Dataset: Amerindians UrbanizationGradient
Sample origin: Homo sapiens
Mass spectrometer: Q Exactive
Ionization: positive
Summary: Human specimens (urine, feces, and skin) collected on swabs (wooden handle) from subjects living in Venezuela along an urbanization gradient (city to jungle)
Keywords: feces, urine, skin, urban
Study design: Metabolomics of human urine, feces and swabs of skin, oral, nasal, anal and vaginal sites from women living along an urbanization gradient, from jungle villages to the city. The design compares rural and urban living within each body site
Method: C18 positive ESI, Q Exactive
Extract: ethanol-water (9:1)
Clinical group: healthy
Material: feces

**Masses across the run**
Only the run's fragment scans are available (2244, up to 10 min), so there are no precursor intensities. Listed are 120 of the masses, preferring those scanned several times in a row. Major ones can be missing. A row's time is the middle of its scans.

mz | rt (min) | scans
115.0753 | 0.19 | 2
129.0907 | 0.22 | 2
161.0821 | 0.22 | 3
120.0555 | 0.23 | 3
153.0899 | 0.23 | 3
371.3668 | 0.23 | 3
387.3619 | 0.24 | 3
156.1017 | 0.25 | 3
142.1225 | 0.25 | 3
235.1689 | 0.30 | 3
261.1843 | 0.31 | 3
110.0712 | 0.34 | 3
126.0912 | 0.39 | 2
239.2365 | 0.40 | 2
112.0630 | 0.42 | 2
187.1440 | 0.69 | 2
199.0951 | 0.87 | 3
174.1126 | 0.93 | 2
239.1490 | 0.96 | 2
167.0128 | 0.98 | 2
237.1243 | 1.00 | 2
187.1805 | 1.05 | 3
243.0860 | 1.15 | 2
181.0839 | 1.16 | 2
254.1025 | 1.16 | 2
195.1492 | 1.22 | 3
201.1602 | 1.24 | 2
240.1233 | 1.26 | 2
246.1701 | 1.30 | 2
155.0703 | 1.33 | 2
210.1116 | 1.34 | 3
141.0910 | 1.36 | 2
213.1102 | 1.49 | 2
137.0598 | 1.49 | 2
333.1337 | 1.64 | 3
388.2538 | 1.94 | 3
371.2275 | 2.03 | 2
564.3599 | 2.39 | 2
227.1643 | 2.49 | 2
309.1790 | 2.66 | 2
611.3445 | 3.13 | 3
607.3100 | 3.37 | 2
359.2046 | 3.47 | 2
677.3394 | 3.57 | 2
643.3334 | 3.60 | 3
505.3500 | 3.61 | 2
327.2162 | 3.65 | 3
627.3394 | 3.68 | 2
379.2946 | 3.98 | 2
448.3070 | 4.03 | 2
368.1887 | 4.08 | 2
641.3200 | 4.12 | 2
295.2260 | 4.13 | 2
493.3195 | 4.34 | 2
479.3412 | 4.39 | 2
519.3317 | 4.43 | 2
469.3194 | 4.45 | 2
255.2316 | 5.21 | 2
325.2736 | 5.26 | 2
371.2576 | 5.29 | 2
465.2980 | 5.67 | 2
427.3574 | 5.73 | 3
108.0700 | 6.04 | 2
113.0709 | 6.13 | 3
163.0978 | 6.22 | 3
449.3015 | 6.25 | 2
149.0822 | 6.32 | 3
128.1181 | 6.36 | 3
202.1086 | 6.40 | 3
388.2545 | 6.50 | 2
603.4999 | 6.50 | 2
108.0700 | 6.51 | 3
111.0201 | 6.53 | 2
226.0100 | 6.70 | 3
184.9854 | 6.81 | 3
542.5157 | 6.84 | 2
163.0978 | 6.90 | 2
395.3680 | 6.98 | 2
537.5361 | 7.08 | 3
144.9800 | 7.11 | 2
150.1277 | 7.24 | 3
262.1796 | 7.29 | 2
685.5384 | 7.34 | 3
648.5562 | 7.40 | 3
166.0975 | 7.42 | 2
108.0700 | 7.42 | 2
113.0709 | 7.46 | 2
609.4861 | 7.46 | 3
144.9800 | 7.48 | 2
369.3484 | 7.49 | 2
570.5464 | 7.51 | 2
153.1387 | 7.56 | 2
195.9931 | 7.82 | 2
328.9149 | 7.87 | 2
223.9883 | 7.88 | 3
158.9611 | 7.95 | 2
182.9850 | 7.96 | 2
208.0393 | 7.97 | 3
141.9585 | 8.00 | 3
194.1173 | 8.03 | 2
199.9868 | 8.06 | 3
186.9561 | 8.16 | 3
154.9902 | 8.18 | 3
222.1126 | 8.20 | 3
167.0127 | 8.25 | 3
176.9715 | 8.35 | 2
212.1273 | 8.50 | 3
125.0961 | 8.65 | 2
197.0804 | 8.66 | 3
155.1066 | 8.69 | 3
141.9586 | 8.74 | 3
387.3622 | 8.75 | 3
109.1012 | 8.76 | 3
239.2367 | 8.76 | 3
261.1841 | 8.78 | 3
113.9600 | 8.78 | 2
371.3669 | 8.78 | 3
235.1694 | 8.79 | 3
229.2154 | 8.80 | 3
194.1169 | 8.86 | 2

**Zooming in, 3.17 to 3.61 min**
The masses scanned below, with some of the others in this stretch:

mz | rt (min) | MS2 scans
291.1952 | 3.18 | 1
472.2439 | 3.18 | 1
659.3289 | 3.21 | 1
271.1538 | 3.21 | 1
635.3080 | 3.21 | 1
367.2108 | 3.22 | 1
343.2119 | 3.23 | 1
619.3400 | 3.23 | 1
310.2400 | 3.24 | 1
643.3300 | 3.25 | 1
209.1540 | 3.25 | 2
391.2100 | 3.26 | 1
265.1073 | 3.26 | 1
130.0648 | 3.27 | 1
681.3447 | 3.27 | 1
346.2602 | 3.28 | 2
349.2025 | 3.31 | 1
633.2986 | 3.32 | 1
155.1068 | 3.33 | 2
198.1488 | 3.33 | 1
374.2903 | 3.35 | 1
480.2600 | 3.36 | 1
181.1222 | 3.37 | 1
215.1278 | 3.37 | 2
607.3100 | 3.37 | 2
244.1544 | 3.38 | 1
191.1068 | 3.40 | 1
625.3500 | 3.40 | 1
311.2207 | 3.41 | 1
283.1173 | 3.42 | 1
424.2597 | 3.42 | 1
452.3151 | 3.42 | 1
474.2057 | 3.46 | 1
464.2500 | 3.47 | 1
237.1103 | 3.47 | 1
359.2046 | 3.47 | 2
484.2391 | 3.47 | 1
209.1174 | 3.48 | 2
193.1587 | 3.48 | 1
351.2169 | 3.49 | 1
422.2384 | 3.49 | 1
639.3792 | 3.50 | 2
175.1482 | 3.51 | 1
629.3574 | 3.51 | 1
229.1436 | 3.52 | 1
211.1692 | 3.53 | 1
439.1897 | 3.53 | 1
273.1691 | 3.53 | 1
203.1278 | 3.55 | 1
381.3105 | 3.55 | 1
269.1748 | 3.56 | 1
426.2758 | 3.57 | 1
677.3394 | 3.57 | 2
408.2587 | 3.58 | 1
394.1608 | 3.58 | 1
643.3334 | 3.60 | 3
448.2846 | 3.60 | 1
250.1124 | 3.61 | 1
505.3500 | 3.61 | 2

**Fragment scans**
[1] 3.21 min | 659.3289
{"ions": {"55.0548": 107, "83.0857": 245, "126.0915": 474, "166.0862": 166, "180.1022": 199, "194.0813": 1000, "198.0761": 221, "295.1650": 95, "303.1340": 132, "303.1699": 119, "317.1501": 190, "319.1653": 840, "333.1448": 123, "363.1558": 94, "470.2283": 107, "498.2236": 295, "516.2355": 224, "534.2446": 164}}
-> Small ions: 83.0857 C6H11+, 55.0548 C4H7+.

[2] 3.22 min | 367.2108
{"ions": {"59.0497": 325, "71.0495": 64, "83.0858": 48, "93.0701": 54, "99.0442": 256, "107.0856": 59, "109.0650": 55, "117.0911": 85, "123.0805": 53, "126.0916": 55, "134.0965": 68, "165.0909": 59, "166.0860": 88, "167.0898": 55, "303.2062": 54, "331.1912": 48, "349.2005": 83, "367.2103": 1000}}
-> Neutral losses: H2O to 349.2005, 2 H2O to 331.1912. Small ions: 134.0965 C9H12N+, 107.0856 C8H11+, 93.0701 C7H9+, 83.0858 C6H11+, 59.0497 C3H7O+.

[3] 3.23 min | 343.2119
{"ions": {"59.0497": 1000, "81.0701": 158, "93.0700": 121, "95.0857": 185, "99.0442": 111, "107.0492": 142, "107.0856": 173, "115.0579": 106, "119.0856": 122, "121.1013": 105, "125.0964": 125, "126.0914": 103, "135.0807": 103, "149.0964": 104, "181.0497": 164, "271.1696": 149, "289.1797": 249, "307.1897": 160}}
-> C18H31O6+; most likely C18H30O6 as [M+H]+. No structure assigned.
Assigned peaks:
  59.0497 C3H7O+
  81.0701 C6H9+
  93.0700 C7H9+
  95.0857 C7H11+
  99.0442 C5H7O2+
  107.0492 C7H7O+
  107.0856 C8H11+
  119.0856 C9H11+
  125.0964 C8H13O+
  135.0807 C9H11O+
  149.0964 C10H13O+ (C8H18O5 lost)
  181.0497 C9H9O4+
  271.1696 C18H23O2+
  289.1797 C18H25O3+ (3 H2O lost)
  307.1897 C18H27O4+ (2 H2O lost)

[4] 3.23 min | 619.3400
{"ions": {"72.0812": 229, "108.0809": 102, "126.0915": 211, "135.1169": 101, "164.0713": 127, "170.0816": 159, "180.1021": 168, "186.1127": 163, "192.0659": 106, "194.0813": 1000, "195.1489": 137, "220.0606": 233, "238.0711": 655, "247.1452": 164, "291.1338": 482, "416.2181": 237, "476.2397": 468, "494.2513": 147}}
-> Small ions: 135.1169 C10H15+, 108.0809 C7H10N+, 72.0812 C4H10N+.

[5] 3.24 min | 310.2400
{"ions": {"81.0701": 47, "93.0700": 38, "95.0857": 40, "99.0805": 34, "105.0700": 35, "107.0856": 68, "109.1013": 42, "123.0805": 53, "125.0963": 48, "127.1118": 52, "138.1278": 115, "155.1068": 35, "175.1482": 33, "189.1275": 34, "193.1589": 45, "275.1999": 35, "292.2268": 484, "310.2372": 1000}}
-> C18H32NO3+; most likely C18H31NO3 as [M+H]+. No structure assigned.
Assigned peaks:
  81.0701 C6H9+
  93.0700 C7H9+
  95.0857 C7H11+
  99.0805 C6H11O+
  105.0700 C8H9+
  107.0856 C8H11+
  109.1013 C8H13+
  123.0805 C8H11O+ (C10H21NO2 lost)
  125.0963 C8H13O+ (C10H19NO2 lost)
  127.1118 C8H15O+ (C10H17NO2 lost)
  138.1278 C9H16N+ (C9H16O3 lost)
  155.1068 C9H15O2+ (C9H17NO lost)
  175.1482 C13H19+ (C5H13NO3 lost)
  193.1589 C13H21O+ (C5H11NO2 lost)
  275.1999 C18H27O2+ (H2O + NH3 lost)
  292.2268 C18H30NO2+ (H2O lost)
  310.2372 C18H32NO3+ precursor

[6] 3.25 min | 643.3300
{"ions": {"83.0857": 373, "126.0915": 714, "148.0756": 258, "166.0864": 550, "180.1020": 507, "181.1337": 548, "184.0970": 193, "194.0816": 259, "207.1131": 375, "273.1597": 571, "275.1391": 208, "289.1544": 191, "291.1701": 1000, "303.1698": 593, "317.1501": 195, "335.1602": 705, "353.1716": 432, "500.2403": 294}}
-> Small ions: 83.0857 C6H11+.

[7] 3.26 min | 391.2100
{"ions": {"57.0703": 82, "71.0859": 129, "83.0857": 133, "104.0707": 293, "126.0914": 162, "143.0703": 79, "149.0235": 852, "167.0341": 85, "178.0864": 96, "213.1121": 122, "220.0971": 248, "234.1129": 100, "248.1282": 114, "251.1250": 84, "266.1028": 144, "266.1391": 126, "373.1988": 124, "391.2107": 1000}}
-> Tentative composition C20H32NaO6+. A better scan would help confirm this.
Assigned peaks:
  57.0703 C4H9+
  71.0859 C5H11+
  83.0857 C6H11+
  143.0703 C7H11O3+
  149.0235 C8H5O3+
  167.0341 C8H7O4+
  213.1121 C11H17O4+ (C9H15NaO2 lost)
  251.1250 C12H20NaO4+ (C8H12O2 lost)
  373.1988 C20H30NaO5+ (H2O lost)
  391.2107 C20H32NaO6+ precursor

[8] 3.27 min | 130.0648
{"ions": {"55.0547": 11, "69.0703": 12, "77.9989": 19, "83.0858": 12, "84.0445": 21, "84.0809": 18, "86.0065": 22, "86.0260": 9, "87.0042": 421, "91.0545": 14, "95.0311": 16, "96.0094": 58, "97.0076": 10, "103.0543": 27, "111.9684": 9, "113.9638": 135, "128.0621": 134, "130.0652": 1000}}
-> Small ions: 103.0543 C8H7+.

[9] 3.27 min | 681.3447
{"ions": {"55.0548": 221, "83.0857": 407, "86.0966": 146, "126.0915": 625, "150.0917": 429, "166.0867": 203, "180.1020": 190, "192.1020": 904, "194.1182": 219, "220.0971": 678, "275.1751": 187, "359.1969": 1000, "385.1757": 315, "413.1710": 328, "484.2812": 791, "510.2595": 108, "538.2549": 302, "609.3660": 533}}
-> Small ions: 86.0966 C5H12N+, 83.0857 C6H11+, 55.0548 C4H7+.

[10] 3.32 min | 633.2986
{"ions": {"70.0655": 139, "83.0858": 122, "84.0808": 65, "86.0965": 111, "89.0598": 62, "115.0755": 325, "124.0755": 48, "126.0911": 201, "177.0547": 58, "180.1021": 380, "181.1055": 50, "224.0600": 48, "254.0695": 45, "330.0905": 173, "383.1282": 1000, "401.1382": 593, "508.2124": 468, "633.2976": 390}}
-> Small ions: 89.0598 C4H9O2+, 86.0965 C5H12N+, 84.0808 C5H10N+, 83.0858 C6H11+, 70.0655 C4H8N+.

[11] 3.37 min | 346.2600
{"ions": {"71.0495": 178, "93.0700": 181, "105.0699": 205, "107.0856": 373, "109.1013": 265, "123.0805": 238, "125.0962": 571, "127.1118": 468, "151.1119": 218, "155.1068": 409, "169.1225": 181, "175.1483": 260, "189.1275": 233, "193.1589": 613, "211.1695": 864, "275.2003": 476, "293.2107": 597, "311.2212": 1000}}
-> C18H36NO5+; most likely C18H32O5 as [M+NH4]+. No structure assigned.
Assigned peaks:
  71.0495 C4H7O+
  93.0700 C7H9+
  105.0699 C8H9+
  107.0856 C8H11+
  109.1013 C8H13+
  123.0805 C8H11O+
  125.0962 C8H13O+
  127.1118 C8H15O+
  151.1119 C10H15O+
  155.1068 C9H15O2+ (C9H21NO3 lost)
  169.1225 C10H17O2+ (C8H19NO3 lost)
  175.1483 C13H19+
  189.1275 C13H17O+
  211.1695 C13H23O2+ (C5H13NO3 lost)
  275.2003 C18H27O2+
  293.2107 C18H29O3+ (2 H2O + NH3 lost)
  311.2212 C18H31O4+ (H2O + NH3 lost)

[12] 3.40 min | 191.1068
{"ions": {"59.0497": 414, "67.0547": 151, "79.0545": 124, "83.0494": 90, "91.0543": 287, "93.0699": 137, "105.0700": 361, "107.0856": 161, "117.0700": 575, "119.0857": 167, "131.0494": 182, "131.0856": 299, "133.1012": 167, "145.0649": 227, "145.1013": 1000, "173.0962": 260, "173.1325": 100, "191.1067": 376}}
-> The ion is C12H15O2+.
Assigned peaks:
  59.0497 C3H7O+ (C9H8O lost)
  67.0547 C5H7+ (C7H8O2 lost)
  79.0545 C6H7+ (C6H8O2 lost)
  83.0494 C5H7O+ (C7H8O lost)
  91.0543 C7H7+ (C5H8O2 lost)
  93.0699 C7H9+ (C5H6O2 lost)
  105.0700 C8H9+ (C4H6O2 lost)
  107.0856 C8H11+ (C4H4O2 lost)
  117.0700 C9H9+ (C3H6O2 lost)
  119.0857 C9H11+ (C3H4O2 lost)
  131.0494 C9H7O+ (C3H8O lost)
  131.0856 C10H11+ (C2H4O2 lost)
  133.1012 C10H13+ (C2H2O2 lost)
  145.0649 C10H9O+ (C2H6O lost)
  145.1013 C11H13+ (CH2O2 lost)
  173.0962 C12H13O+ (H2O lost)
  191.1067 C12H15O2+ precursor

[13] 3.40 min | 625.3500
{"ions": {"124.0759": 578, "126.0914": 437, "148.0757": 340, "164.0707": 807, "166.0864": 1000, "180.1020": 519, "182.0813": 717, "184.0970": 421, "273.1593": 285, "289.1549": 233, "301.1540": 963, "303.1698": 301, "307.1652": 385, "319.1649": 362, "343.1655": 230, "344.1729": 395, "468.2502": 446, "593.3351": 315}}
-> No annotation.

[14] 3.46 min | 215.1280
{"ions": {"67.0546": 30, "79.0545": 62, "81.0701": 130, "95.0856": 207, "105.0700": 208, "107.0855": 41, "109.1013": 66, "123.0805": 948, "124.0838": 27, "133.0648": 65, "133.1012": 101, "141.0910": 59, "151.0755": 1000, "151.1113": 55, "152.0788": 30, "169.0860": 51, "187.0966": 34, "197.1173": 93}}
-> The ion is C11H19O4+.
Assigned peaks:
  79.0545 C6H7+ (C5H12O4 lost)
  81.0701 C6H9+ (C5H10O4 lost)
  95.0856 C7H11+ (C4H8O4 lost)
  105.0700 C8H9+
  107.0855 C8H11+ (C3H8O4 lost)
  109.1013 C8H13+ (C3H6O4 lost)
  123.0805 C8H11O+ (C3H8O3 lost)
  133.0648 C9H9O+
  133.1012 C10H13+
  141.0910 C8H13O2+ (C3H6O2 lost)
  151.0755 C9H11O2+
  151.1113 C10H15O+ (CH2O2 + H2O lost)
  169.0860 C9H13O3+ (C2H6O lost)
  197.1173 C11H17O3+ (H2O lost)

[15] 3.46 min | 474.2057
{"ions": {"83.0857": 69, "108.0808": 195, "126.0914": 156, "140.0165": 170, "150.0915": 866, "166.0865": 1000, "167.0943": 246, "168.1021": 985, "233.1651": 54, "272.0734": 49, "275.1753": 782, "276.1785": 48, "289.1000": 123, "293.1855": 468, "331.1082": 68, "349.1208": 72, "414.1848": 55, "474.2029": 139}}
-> Ranked ion formulas (unconfirmed): C24H32N3O5S+, score 0.22. Small ions: 108.0808 C7H10N+, 83.0857 C6H11+.

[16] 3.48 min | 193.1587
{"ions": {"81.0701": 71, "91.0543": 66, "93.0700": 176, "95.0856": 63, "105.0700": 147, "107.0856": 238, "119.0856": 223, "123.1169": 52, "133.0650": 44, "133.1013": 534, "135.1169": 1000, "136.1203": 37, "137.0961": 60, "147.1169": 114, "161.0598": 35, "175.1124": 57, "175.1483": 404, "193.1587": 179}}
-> C13H21O+; most likely C13H20O as [M+H]+. No structure assigned.
Candidates for C13H20O [M+H]+, with the chance of each:
  0.10 Ionone, CC(=O)C=CC1C(C)=CCCC1(C)C
  0.05 1-(3-methyl-6-prop-1-en-2-ylcyclohex-2-en-1-yl)propan-2-one, C=C(C)C1CCC(C)=CC1CC(C)=O
  0.04 pseudoionone, CC(=O)C=CC=C(C)CCC=C(C)C
  0.81 none of these
Assigned peaks:
  81.0701 C6H9+ (C7H12O lost)
  91.0543 C7H7+ (C6H14O lost)
  93.0700 C7H9+ (C6H12O lost)
  95.0856 C7H11+ (C6H10O lost)
  105.0700 C8H9+ (C5H12O lost)
  107.0856 C8H11+ (C5H10O lost)
  119.0856 C9H11+ (C4H10O lost)
  123.1169 C9H15+ (C4H6O lost)
  133.1013 C10H13+ (C3H8O lost)
  135.1169 C10H15+ (C3H6O lost)
  137.0961 C9H13O+ (C4H8 lost)
  147.1169 C11H15+ (C2H6O lost)
  175.1483 C13H19+ (H2O lost)
  193.1587 C13H21O+ precursor

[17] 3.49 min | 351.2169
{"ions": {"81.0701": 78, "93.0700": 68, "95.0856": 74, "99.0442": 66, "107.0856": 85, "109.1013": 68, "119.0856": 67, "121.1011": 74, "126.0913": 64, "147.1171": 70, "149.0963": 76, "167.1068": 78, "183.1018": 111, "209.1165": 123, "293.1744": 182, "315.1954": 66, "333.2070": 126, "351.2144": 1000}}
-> The ion is C20H31O5+.
Assigned peaks:
  81.0701 C6H9+
  93.0700 C7H9+
  95.0856 C7H11+
  99.0442 C5H7O2+
  107.0856 C8H11+
  109.1013 C8H13+
  119.0856 C9H11+
  147.1171 C11H15+
  149.0963 C10H13O+
  167.1068 C10H15O2+ (C10H16O3 lost)
  183.1018 C10H15O3+ (C10H16O2 lost)
  209.1165 C12H17O3+ (C8H14O2 lost)
  293.1744 C17H25O4+ (C3H6O lost)
  315.1954 C20H27O3+ (2 H2O lost)
  333.2070 C20H29O4+ (H2O lost)
  351.2144 C20H31O5+ precursor

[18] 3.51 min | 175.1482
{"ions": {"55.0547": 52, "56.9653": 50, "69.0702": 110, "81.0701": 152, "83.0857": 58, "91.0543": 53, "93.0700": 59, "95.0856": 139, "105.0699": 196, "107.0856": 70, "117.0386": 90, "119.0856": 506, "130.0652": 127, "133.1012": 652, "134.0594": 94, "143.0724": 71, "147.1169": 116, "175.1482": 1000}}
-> Appears at about the same time as scan 16, and the two masses fit one molecule, C13H20O, as [M+H]+ there and [M+H-H2O]+ here. That would make the ion C13H19+.
Assigned peaks:
  55.0547 C4H7+ (C9H12 lost)
  69.0702 C5H9+ (C8H10 lost)
  81.0701 C6H9+ (C7H10 lost)
  83.0857 C6H11+ (C7H8 lost)
  91.0543 C7H7+ (C6H12 lost)
  93.0700 C7H9+ (C6H10 lost)
  95.0856 C7H11+ (C6H8 lost)
  105.0699 C8H9+ (C5H10 lost)
  107.0856 C8H11+ (C5H8 lost)
  119.0856 C9H11+ (C4H8 lost)
  133.1012 C10H13+ (C3H6 lost)
  147.1169 C11H15+ (C2H4 lost)
  175.1482 C13H19+ precursor

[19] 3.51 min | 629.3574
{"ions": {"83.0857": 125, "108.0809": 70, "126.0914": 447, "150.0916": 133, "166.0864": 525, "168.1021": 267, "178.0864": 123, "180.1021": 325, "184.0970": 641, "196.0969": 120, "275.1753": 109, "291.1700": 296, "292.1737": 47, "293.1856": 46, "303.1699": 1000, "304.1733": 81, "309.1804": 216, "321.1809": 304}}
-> Tentative composition C33H49N4O8+.
Assigned peaks:
  83.0857 C6H11+
  108.0809 C7H10N+
  126.0914 C7H12NO+
  150.0916 C9H12NO+
  166.0864 C9H12NO2+
  168.1021 C9H14NO2+
  178.0864 C10H12NO2+
  180.1021 C10H14NO2+
  184.0970 C9H14NO3+
  196.0969 C10H14NO3+
  275.1753 C16H23N2O2+
  291.1700 C16H23N2O3+
  293.1856 C16H25N2O3+
  303.1699 C17H23N2O3+
  309.1804 C16H25N2O4+
  321.1809 C17H25N2O4+

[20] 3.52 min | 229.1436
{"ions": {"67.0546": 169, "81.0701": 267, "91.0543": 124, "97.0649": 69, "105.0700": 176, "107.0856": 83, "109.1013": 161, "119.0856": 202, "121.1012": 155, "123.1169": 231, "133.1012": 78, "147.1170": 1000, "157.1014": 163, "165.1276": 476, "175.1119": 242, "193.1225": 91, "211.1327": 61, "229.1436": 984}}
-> FA 12:2;O2, C12H20O4, [M+H]+ (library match).
Assigned peaks:
  67.0546 C5H7+ (C7H14O4 lost)
  81.0701 C6H9+ (C6H12O4 lost)
  91.0543 C7H7+
  97.0649 C6H9O+ (C6H12O3 lost)
  105.0700 C8H9+
  107.0856 C8H11+ (C4H10O4 lost)
  109.1013 C8H13+ (C4H8O4 lost)
  119.0856 C9H11+
  123.1169 C9H15+ (C3H6O4 lost)
  133.1012 C10H13+
  147.1170 C11H15+
  157.1014 C12H13+
  165.1276 C11H17O+ (CH2O2 + H2O lost)
  175.1119 C12H15O+ (3 H2O lost)
  193.1225 C12H17O2+ (2 H2O lost)
  229.1436 C12H21O4+ precursor

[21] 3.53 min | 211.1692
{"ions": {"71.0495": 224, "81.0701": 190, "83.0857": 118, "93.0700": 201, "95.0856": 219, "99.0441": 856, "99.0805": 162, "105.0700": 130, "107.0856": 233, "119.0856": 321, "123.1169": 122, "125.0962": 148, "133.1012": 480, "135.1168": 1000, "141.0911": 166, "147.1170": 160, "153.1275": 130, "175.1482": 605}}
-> C13H23O2+; most likely C13H22O2 as [M+H]+. No structure assigned.
Assigned peaks:
  71.0495 C4H7O+ (C9H16O lost)
  81.0701 C6H9+ (C7H14O2 lost)
  83.0857 C6H11+ (C7H12O2 lost)
  93.0700 C7H9+ (C6H14O2 lost)
  95.0856 C7H11+ (C6H12O2 lost)
  99.0441 C5H7O2+ (C8H16 lost)
  99.0805 C6H11O+ (C7H12O lost)
  105.0700 C8H9+
  107.0856 C8H11+ (C5H12O2 lost)
  123.1169 C9H15+ (C4H8O2 lost)
  125.0962 C8H13O+ (C5H10O lost)
  133.1012 C10H13+
  135.1168 C10H15+ (C3H8O2 lost)
  141.0911 C8H13O2+ (C5H10 lost)
  147.1170 C11H15+
  153.1275 C10H17O+ (C3H6O lost)
  175.1482 C13H19+ (2 H2O lost)

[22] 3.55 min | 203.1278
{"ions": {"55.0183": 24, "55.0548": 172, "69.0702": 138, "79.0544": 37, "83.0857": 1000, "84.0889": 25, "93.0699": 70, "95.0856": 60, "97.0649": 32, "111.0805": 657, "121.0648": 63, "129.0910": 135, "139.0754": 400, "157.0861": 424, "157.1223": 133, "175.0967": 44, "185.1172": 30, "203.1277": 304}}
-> The ion is C10H19O4+. Class: Fatty Acyls.
Assigned peaks:
  55.0548 C4H7+ (C6H12O4 lost)
  69.0702 C5H9+ (C5H10O4 lost)
  83.0857 C6H11+ (C4H8O4 lost)
  93.0699 C7H9+
  95.0856 C7H11+ (C3H8O4 lost)
  111.0805 C7H11O+ (C3H8O3 lost)
  121.0648 C8H9O+
  129.0910 C7H13O2+ (C3H6O2 lost)
  139.0754 C8H11O2+
  157.0861 C8H13O3+ (C2H6O lost)
  157.1223 C9H17O2+ (CH2O2 lost)
  175.0967 C8H15O4+ (C2H4 lost)
  203.1277 C10H19O4+ precursor

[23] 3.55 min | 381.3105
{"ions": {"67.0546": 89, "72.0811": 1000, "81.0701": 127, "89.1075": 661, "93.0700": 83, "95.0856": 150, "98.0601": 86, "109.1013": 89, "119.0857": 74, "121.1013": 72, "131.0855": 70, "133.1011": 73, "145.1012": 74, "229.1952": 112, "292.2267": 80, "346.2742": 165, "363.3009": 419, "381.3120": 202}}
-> C22H41N2O3+; most likely C22H40N2O3 as [M+H]+. No structure assigned.
Candidates for C22H40N2O3 [M+H]+, with the chance of each:
  0.11 CCCCCC(O)C=CC1CCC(=O)C1CCCCC(=O)NCCCCN (in silico)
  0.89 none of these
Assigned peaks:
  67.0546 C5H7+
  72.0811 C4H10N+
  81.0701 C6H9+
  89.1075 C4H13N2+
  93.0700 C7H9+
  95.0856 C7H11+
  98.0601 C5H8NO+
  109.1013 C8H13+
  119.0857 C9H11+
  131.0855 C10H11+
  133.1011 C10H13+
  145.1012 C11H13+
  292.2267 C18H30NO2+ (C4H11NO lost)
  346.2742 C22H36NO2+ (H2O + NH3 lost)
  363.3009 C22H39N2O2+ (H2O lost)
  381.3120 C22H41N2O3+ precursor

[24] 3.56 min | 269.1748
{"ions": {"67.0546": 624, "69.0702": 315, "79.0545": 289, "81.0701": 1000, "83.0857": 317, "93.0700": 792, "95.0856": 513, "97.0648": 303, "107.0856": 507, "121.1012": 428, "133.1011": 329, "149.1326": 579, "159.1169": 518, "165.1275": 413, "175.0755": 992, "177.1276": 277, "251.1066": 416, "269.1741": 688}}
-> The ion is C15H25O4+.
Assigned peaks:
  67.0546 C5H7+
  69.0702 C5H9+
  79.0545 C6H7+ (C9H18O4 lost)
  81.0701 C6H9+ (C9H16O4 lost)
  83.0857 C6H11+ (C9H14O4 lost)
  93.0700 C7H9+ (C8H16O4 lost)
  95.0856 C7H11+ (C8H14O4 lost)
  97.0648 C6H9O+ (C9H16O3 lost)
  107.0856 C8H11+ (C7H14O4 lost)
  133.1011 C10H13+ (C5H12O4 lost)
  149.1326 C11H17+ (C4H8O4 lost)
  159.1169 C12H15+
  165.1275 C11H17O+ (C4H8O3 lost)
  177.1276 C12H17O+ (C3H8O3 lost)
  269.1741 C15H25O4+ precursor

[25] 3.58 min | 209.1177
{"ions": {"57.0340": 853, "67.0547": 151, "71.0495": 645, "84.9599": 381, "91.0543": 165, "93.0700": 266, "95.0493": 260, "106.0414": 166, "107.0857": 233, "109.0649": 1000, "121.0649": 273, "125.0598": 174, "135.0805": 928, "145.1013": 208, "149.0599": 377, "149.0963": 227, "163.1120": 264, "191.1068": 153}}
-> The ion is C12H17O3+.
Assigned peaks:
  57.0340 C3H5O+ (C9H12O2 lost)
  67.0547 C5H7+ (C7H10O3 lost)
  71.0495 C4H7O+ (C8H10O2 lost)
  91.0543 C7H7+ (C5H10O3 lost)
  93.0700 C7H9+ (C5H8O3 lost)
  95.0493 C6H7O+ (C6H10O2 lost)
  106.0414 C7H6O+•
  107.0857 C8H11+ (C4H6O3 lost)
  109.0649 C7H9O+ (C5H8O2 lost)
  121.0649 C8H9O+ (C4H8O2 lost)
  125.0598 C7H9O2+ (C5H8O lost)
  135.0805 C9H11O+ (C3H6O2 lost)
  145.1013 C11H13+ (CH2O2 + H2O lost)
  149.0599 C9H9O2+ (C3H8O lost)
  149.0963 C10H13O+ (C2H4O2 lost)
  163.1120 C11H15O+ (CH2O2 lost)
  191.1068 C12H15O2+ (H2O lost)

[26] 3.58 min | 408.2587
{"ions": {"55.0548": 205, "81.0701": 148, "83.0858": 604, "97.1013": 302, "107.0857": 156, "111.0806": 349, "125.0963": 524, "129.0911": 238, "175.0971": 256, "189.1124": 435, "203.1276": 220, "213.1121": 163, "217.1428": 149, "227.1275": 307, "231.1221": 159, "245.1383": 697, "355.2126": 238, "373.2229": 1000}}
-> C19H38NO8+; most likely C19H34O8 as [M+NH4]+. No structure assigned.
Assigned peaks:
  55.0548 C4H7+
  81.0701 C6H9+
  83.0858 C6H11+
  97.1013 C7H13+
  107.0857 C8H11+
  111.0806 C7H11O+
  125.0963 C8H13O+
  129.0911 C7H13O2+
  175.0971 C8H15O4+
  189.1124 C9H17O4+
  203.1276 C10H19O4+
  213.1121 C11H17O4+
  217.1428 C11H21O4+ (C8H17NO4 lost)
  231.1221 C11H19O5+ (C8H19NO3 lost)
  245.1383 C12H21O5+ (C7H17NO3 lost)
  355.2126 C19H31O6+ (2 H2O + NH3 lost)
  373.2229 C19H33O7+ (H2O + NH3 lost)

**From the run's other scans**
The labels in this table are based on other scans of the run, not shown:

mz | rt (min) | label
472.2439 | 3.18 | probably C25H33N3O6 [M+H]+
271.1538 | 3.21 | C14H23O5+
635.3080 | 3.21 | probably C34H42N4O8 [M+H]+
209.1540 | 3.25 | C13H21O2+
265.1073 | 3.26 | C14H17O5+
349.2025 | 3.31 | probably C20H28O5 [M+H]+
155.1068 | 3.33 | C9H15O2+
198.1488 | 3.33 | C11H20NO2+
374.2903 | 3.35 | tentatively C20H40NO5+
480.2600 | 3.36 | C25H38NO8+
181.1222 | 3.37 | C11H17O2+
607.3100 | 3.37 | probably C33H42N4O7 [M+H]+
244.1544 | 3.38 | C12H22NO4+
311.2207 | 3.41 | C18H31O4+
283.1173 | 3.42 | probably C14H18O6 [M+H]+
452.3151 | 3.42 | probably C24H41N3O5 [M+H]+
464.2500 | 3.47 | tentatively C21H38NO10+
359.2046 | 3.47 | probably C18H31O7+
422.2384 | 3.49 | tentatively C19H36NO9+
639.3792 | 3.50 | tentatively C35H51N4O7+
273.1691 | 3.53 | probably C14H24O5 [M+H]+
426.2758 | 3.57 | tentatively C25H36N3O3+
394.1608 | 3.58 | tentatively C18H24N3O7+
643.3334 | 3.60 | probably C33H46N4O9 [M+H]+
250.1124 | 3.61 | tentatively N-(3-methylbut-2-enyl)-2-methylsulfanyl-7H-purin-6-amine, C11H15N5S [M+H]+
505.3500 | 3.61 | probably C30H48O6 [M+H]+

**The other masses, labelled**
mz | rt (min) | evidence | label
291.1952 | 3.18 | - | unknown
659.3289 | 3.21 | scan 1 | unknown
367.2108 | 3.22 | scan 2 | unknown
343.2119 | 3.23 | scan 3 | probably C18H30O6 [M+H]+
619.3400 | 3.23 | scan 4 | unknown
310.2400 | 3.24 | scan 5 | probably C18H31NO3 [M+H]+
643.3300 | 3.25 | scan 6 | unknown
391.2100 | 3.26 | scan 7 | tentatively C20H32NaO6+
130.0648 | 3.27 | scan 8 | unknown
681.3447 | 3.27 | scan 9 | unknown
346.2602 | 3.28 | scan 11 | probably C18H32O5 [M+NH4]+
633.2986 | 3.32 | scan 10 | unknown
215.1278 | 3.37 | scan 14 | C11H19O4+
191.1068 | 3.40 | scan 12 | C12H15O2+
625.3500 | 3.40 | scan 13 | unknown
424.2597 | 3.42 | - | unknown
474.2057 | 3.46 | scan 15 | unknown
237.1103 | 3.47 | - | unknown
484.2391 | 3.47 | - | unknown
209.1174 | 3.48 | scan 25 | C12H17O3+
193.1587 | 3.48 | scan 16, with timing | probably [M+H-H2O]+ of the molecule that gives 211.1692 (C13H22O2)
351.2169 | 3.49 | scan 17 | C20H31O5+
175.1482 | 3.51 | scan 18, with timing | probably [M+H-2H2O]+ of the molecule that gives 211.1692 (C13H22O2)
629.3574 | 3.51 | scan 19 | tentatively C33H49N4O8+
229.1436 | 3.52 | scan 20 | putatively FA 12:2;O2, C12H20O4 [M+H]+
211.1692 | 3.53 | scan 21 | probably C13H22O2 [M+H]+
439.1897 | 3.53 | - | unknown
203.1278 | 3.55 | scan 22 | C10H19O4+
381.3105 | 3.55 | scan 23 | probably C22H40N2O3 [M+H]+
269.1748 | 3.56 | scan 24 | C15H25O4+
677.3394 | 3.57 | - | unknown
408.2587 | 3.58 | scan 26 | probably C19H34O8 [M+NH4]+
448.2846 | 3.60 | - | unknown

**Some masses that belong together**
- At 3.53 min, 3 masses probably come from one molecule, C13H22O2: 211.1692 [M+H]+, 193.1587 [M+H-H2O]+ and 175.1482 [M+H-2H2O]+.